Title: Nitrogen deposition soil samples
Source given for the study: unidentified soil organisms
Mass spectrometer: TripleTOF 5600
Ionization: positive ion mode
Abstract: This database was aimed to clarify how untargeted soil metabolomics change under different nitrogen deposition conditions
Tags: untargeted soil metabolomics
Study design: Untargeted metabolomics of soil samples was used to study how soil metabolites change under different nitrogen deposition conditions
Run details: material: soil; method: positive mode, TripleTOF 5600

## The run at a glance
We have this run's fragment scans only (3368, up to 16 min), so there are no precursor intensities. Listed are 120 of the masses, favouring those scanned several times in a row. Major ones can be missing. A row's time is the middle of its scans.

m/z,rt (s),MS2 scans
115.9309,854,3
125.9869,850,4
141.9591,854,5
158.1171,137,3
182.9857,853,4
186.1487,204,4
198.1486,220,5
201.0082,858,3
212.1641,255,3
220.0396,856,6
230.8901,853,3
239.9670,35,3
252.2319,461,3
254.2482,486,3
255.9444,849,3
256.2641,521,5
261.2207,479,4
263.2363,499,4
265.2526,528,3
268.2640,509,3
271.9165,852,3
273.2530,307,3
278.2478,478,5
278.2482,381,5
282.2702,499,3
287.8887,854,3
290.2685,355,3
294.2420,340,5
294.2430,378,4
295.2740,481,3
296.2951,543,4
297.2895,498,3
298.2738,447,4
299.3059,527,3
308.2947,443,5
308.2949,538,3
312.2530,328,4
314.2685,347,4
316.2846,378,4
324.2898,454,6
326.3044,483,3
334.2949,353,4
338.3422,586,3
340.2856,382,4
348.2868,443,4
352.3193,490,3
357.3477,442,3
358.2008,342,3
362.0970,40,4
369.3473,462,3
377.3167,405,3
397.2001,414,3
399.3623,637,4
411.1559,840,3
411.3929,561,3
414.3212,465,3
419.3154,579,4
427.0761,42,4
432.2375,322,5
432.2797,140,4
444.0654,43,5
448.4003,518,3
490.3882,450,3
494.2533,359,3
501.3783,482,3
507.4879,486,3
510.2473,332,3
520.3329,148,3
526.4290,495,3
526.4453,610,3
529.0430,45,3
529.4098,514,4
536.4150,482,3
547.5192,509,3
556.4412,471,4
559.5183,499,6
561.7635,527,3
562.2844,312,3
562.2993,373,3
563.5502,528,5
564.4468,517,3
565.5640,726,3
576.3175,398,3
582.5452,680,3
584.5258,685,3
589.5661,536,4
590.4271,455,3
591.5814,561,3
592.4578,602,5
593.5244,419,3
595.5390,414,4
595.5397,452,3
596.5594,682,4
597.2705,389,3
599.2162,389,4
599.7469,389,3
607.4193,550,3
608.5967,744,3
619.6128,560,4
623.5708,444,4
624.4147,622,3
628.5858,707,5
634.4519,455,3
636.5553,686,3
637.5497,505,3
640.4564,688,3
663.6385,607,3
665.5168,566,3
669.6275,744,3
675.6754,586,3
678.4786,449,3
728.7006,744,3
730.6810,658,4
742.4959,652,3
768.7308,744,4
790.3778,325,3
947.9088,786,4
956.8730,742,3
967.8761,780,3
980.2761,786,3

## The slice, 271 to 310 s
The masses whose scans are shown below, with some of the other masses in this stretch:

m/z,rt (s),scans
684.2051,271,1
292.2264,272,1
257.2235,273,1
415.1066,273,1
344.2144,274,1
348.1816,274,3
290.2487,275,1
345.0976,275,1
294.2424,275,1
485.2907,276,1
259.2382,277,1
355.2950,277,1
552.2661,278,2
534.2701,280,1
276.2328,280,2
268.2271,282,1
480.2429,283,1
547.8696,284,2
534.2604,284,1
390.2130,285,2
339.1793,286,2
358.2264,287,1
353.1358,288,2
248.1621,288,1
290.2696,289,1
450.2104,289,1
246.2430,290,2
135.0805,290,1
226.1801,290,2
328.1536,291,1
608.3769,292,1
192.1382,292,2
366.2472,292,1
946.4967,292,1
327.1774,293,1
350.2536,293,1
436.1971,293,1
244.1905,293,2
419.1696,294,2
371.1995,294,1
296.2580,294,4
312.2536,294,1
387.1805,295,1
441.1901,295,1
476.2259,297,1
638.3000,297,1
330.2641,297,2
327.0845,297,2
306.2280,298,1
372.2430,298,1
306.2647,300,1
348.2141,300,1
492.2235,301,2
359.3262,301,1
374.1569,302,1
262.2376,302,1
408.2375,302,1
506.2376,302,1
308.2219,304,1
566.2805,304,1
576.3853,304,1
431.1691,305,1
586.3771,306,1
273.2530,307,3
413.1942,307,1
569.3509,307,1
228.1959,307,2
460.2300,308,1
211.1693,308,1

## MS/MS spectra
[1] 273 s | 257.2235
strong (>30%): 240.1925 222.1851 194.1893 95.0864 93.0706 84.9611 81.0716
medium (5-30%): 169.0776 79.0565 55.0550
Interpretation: Small ions: 95.0864 C7H11+, 93.0706 C7H9+, 55.0550 C4H7+.

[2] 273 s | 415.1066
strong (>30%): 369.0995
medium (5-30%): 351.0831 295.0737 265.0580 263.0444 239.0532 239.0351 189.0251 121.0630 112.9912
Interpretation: Tentative composition C21H20ClN2O5+. (p = 0.58).
Candidates for C21H19ClN2O5 [M+H]+, with the chance of each: CC1(C(=O)O)NC(c2cc(Cl)ccc2O)C2C(=O)N(Cc3ccccc3)C(=O)C21: 0.38 | COc1ccc(Oc2c(Cl)cnn(-c3ccc(C(C)C(=O)O)c(C)c3)c2=O)cc1 (in silico): 0.03 | not listed: 0.59

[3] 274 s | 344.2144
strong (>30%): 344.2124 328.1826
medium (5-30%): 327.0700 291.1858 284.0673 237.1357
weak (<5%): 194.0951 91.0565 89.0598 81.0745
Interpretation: Tentative composition C23H26N3+. This scan alone may not settle the call.

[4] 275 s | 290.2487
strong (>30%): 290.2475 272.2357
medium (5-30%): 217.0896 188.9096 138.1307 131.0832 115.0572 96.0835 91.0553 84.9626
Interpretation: Likely formula C19H31NO ([M+H]+, ion C19H32NO+). (p = 0.73).
Candidates for C19H31NO [M+H]+, with the chance of each: 1-(4-hexylphenyl)-2-piperidin-1-ylethanol, CCCCCCc1ccc(C(O)CN2CCCCC2)cc1: 0.07 | CCCCCCCC(C(O)c1ccccc1)N1CCCC1 (in silico): 0.03 | not listed: 0.90

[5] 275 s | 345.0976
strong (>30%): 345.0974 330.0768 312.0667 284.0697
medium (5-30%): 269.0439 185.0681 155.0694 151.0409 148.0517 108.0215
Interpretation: Fragments: 269.0439 C15H9O5+, 155.0694 C8H11O3+. Composition C18H17O7+; not identified further. (p = 1.00)

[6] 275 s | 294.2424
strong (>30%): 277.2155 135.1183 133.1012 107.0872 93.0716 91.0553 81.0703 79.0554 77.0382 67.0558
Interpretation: Composition C18H32NO2+; not identified further. (p = 0.99)

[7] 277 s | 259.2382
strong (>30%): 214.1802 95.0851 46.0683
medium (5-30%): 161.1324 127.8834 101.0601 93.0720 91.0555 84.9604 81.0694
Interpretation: Neutral losses: C2H7N to 214.1802.

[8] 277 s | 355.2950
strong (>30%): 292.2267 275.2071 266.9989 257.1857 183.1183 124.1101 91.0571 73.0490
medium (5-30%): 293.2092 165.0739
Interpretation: Unassigned.

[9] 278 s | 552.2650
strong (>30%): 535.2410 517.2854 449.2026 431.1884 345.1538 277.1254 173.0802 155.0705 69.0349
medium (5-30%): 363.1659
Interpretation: Composition C24H42NO13+; not identified further. (p = 0.97) Class: Carboxylic acids and derivatives. This scan alone may not settle the call.

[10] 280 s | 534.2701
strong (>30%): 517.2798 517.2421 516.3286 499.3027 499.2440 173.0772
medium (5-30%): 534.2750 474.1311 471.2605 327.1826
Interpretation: Neutral losses: NH3 to 517.2421.

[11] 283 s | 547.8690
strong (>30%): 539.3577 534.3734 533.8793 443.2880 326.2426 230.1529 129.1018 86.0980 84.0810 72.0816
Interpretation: Small ions: 84.0810 C5H10N+, 72.0816 C4H10N+.

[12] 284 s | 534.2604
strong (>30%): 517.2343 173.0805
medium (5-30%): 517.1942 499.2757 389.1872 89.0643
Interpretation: Neutral losses: NH3 to 517.2343.

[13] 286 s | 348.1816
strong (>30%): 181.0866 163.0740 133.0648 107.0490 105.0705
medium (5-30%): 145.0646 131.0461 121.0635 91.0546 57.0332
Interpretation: Fragments: 181.0866 C10H13O3+, 145.0646 C10H9O+, 133.0648 C9H9O+, 107.0490 C7H7O+, 105.0705 C8H9+, 91.0546 C7H7+. Likely formula C19H22O5 ([M+NH4]+, ion C19H26NO5+). (p = 0.74).
Candidates for C19H22O5 [M+NH4]+, with the chance of each: OCC(O)COc1ccc(Cc2ccc(OCC3CO3)cc2)cc1: 0.18 | OCC(O)COc1ccccc1Cc1ccccc1OCC1CO1: 0.06 | OCC(O)COc1ccccc1Cc1ccc(OCC2CO2)cc1: 0.05 | not listed: 0.71

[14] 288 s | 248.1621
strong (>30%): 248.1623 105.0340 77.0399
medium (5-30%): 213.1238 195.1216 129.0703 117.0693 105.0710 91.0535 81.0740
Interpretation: Formula candidates: C10H22N3O4+ 0.39.

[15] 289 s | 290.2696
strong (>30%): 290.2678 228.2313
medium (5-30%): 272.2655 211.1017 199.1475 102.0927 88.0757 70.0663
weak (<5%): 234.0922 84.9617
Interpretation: [M+H]+ of C16H35NO3; a weak lead is 2-[decyl-[2-(2-hydroxyethoxy)ethyl]amino]ethanol, CCCCCCCCCCN(CCO)CCOCCO or something close to it. (p = 0.66) Class: Organonitrogen compounds.

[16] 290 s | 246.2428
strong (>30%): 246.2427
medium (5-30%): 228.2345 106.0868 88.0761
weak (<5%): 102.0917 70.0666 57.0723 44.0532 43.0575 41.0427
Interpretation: Composition C14H32NO2+; not identified further. This scan alone may not settle the call. (p = 0.97).
Candidates, with the chance of each: 2-[decyl(2-hydroxyethyl)amino]ethanol, CCCCCCCCCCN(CCO)CCO as [M+H]+: 0.47 | Myristic acid, CCCCCCCCCCCCCC(=O)O as [M+NH4]+: 0.15 | 2-[2-hydroxyethyl(8-methylnonyl)amino]ethanol, CC(C)CCCCCCCN(CCO)CCO as [M+H]+: 0.03 | not listed: 0.35

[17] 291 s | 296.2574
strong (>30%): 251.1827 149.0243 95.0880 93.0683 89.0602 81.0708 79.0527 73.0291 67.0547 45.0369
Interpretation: Composition C18H34NO2+; not identified further. Much of the strong signal is not assigned to this ion.

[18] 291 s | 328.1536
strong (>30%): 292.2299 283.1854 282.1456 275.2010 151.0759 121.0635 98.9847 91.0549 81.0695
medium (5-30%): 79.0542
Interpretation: Small ions: 91.0549 C7H7+, 79.0542 C6H7+.

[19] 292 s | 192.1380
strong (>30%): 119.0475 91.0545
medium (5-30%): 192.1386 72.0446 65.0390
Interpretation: Fragment formulas: 91.0545 C7H7+, 72.0446 C3H6NO+, 65.0390 C5H5+. [M+H]+ of C12H17NO, probably DEET, CCN(CC)C(=O)c1cccc(C)c1. (p = 0.87). Class: Benzene and substituted derivatives.
Candidates for C12H17NO [M+H]+, with the chance of each: DEET, CCN(CC)C(=O)c1cccc(C)c1: 0.87 | not listed: 0.13

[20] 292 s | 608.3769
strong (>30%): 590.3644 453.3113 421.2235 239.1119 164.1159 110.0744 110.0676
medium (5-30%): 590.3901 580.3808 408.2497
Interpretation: Neutral losses: H2O to 590.3644, CO to 580.3808.

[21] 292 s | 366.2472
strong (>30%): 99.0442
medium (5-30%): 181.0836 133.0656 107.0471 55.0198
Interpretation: Tentatively C=CC(=O)OCCOCCOCCOCCOCCOCCCC (C17H32O7, [M+NH4]+). (p = 0.62). Class: Carboxylic acids and derivatives.
Candidates for C17H32O7 [M+NH4]+, with the chance of each: C=CC(=O)OCCOCCOCCOCCOCCOCCCC: 0.62 | not listed: 0.38

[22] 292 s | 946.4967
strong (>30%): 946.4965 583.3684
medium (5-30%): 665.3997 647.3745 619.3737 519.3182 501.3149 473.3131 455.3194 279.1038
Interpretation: Tentative composition C46H76NO19+. (p = 0.82)

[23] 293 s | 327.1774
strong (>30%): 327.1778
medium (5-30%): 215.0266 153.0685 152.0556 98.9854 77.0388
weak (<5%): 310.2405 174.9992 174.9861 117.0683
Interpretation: Tentative composition C15H28NaO6+. Another ion of the same compound would help confirm this. (p = 0.85)

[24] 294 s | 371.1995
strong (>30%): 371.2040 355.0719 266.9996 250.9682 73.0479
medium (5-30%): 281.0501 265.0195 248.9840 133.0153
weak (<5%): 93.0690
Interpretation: Reads as siloxane background ion. (p = 0.95)

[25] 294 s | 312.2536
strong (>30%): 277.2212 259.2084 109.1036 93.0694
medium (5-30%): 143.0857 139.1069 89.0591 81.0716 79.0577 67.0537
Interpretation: Composition C18H34NO3+; not identified further. Much of the strong signal is not assigned to this ion.

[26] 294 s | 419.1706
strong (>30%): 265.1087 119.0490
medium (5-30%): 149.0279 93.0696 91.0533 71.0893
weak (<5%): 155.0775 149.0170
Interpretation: Likely formula C22H26O8 ([M+H]+, ion C22H27O8+). This scan alone may not settle the call. (p = 0.83)

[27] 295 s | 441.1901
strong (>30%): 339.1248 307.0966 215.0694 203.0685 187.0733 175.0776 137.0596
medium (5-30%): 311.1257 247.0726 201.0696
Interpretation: Fragments: 339.1248 C20H19O5+, 307.0966 C19H15O4+, 215.0694 C13H11O3+, 137.0596 C8H9O2+. Tentatively COc1cc(C2Oc3c(OC)cc(C=CC=O)cc3C2COC(=O)CC(C)C)ccc1O (C25H28O7, [M+H]+). (p = 0.70).
Candidates for C25H28O7 [M+H]+, with the chance of each: COc1cc(C2Oc3c(OC)cc(C=CC=O)cc3C2COC(=O)CC(C)C)ccc1O: 0.70 | not listed: 0.30

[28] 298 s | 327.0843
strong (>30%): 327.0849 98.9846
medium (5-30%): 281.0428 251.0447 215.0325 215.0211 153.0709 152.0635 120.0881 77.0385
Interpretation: Formula candidates: C8H22N2NaO6P2+ 0.10. Neutral losses: C2H6O to 281.0428. Small ions: 77.0385 C6H5+.

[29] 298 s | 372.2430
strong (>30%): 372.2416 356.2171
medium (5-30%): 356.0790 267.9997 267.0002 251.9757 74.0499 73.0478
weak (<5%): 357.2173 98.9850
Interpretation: Tentative composition C25H30N3+.

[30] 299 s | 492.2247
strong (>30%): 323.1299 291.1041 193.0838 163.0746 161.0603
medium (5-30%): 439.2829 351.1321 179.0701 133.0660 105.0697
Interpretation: Tentative composition C25H34NO9+. Another ion of the same compound would help confirm this. Much of the strong signal is not assigned to this ion.

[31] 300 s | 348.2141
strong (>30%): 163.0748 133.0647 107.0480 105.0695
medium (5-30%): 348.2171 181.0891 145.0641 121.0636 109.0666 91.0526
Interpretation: Fragments: 163.0748 C10H11O2+, 133.0647 C9H9O+, 107.0480 C7H7O+. Likely formula C20H29NO4 ([M+H]+, ion C20H30NO4+). (p = 0.75)

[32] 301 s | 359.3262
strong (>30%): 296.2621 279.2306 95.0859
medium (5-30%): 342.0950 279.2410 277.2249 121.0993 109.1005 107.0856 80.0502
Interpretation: Tentative composition C20H43N2O3+. The call may need more than this one scan. Much of the strong signal is not assigned to this ion.

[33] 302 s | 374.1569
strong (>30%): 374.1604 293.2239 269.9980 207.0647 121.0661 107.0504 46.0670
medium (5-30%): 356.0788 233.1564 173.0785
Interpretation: Tentative composition C20H24NO6+. This scan alone may not settle the call.

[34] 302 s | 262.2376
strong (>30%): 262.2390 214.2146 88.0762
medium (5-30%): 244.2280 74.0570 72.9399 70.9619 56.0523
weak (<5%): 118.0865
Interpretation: Composition C14H32NO3+; not identified further. This scan alone may not settle the call.

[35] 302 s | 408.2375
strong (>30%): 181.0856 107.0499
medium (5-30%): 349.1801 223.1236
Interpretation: Tentative composition C22H34NO6+. (p = 0.85)

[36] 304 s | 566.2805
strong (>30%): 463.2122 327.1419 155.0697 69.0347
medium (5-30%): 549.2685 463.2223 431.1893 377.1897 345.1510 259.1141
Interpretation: Composition C25H44NO13+; not identified further. This scan alone may not settle the call. (p = 0.92)

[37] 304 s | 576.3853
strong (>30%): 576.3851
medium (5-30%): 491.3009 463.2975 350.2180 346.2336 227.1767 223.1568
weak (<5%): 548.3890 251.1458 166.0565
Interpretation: Likely formula C29H49N7O5 ([M+H]+, ion C29H50N7O5+). (p = 0.80) Class: Carboxylic acids and derivatives. This scan alone may not settle the call.

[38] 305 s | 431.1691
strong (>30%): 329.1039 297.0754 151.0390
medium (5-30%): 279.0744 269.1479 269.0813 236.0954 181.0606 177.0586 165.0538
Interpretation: Assigned product ions: 329.1039 C18H17O6+, 297.0754 C17H13O5+, 151.0390 C8H7O3+. Tentative composition C23H27O8+. (p = 0.80)

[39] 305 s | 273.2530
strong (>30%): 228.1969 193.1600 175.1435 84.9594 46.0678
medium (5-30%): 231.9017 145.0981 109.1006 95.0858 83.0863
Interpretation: Neutral losses: C2H7N to 228.1969. Small ions: 83.0863 C6H11+.

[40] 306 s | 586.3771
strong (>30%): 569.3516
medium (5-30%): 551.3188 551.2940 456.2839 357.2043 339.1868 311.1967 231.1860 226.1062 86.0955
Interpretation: Neutral losses: NH3 to 569.3516. Small ions: 86.0955 C5H12N+.

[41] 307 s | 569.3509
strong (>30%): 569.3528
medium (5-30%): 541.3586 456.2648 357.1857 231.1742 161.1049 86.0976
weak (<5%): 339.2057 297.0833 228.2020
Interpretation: Neutral losses: CO to 541.3586. Small ions: 86.0976 C5H12N+.

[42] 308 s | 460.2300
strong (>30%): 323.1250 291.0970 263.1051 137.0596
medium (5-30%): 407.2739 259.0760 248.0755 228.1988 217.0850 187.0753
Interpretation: Composition C25H34NO7+; not identified further. This scan alone may not settle the call.

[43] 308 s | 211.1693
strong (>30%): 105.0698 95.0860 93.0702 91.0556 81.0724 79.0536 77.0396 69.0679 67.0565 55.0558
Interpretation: Likely formula C13H22O2 ([M+H]+, ion C13H23O2+). (p = 0.85)

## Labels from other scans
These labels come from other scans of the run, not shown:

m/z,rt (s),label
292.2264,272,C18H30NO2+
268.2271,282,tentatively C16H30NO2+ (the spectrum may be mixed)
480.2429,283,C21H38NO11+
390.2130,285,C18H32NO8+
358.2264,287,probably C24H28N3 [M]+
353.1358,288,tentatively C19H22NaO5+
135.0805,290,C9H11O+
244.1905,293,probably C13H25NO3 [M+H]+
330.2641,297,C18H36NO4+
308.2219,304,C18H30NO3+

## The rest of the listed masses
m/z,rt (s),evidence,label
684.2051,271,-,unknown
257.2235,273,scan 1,unknown
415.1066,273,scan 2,tentatively C21H20ClN2O5+
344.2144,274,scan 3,tentatively C23H26N3+
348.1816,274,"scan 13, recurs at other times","probably C19H22O5 [M+NH4]+ (perhaps background, or a peak's tail)"
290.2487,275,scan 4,probably C19H31NO [M+H]+
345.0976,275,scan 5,C18H17O7+
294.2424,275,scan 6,C18H32NO2+
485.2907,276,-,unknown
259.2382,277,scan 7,unknown
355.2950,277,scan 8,unknown
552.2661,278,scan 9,probably C24H42NO13+
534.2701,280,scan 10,unknown
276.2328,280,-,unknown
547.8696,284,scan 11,unknown
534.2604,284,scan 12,unknown
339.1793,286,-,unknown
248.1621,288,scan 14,unknown
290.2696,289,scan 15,"tentatively 2-[decyl-[2-(2-hydroxyethoxy)ethyl]amino]ethanol or an isomer, C16H35NO3 [M+H]+, usually a lab contaminant"
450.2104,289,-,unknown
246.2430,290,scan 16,probably C14H32NO2+
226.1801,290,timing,probably [M+H-H2O]+ of the molecule that gives 244.1905 (C13H25NO3)
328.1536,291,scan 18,unknown
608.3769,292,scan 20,unknown
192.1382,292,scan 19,"likely DEET, C12H17NO [M+H]+"
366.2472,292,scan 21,"tentatively C=CC(=O)OCCOCCOCCOCCOCCOCCCC, C17H32O7 [M+NH4]+, usually a lab contaminant"
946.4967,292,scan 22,tentatively C46H76NO19+
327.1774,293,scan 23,tentatively C15H28NaO6+
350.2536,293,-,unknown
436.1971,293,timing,probably [M+NH4]+ of the molecule that gives 419.1696 (C22H26O8)
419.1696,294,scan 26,probably C22H26O8 [M+H]+
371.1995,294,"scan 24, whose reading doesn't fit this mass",unknown
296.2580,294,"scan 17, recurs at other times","probably C18H34NO2+ (the spectrum may be mixed) (perhaps background, or a peak's tail)"
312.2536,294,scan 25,probably C18H34NO3+ (the spectrum may be mixed)
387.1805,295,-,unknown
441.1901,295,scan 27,"tentatively COc1cc(C2Oc3c(OC)cc(C=CC=O)cc3C2COC(=O)CC(C)C)ccc1O, C25H28O7 [M+H]+"
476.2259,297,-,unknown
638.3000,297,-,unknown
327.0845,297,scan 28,unknown
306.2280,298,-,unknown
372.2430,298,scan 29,tentatively C25H30N3+
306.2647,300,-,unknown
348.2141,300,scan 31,probably C20H29NO4 [M+H]+
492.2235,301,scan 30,tentatively C25H34NO9+ (the spectrum may be mixed)
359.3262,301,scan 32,tentatively C20H43N2O3+ (the spectrum may be mixed)
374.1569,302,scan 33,tentatively C20H24NO6+
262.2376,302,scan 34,probably C14H32NO3+
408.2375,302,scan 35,tentatively C22H34NO6+
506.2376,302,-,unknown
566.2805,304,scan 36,probably C25H44NO13+
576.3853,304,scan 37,probably C29H49N7O5 [M+H]+
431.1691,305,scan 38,tentatively C23H27O8+
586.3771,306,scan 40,unknown
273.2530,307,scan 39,unknown
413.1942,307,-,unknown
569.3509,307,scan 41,unknown
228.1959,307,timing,probably [M+NH4]+ of the molecule that gives 211.1693 (C13H22O2)
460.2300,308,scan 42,probably C25H34NO7+
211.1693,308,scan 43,probably C13H22O2 [M+H]+

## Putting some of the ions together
- At 293 s, 2 masses probably come from one molecule, C13H25NO3: 244.1905 [M+H]+ and 226.1801 [M+H-H2O]+.
- At 294 s, 2 masses probably come from one molecule, C22H26O8: 419.1696 [M+H]+ and 436.1971 [M+NH4]+.
- At 308 s, 2 masses probably come from one molecule, C13H22O2: 211.1693 [M+H]+ and 228.1959 [M+NH4]+.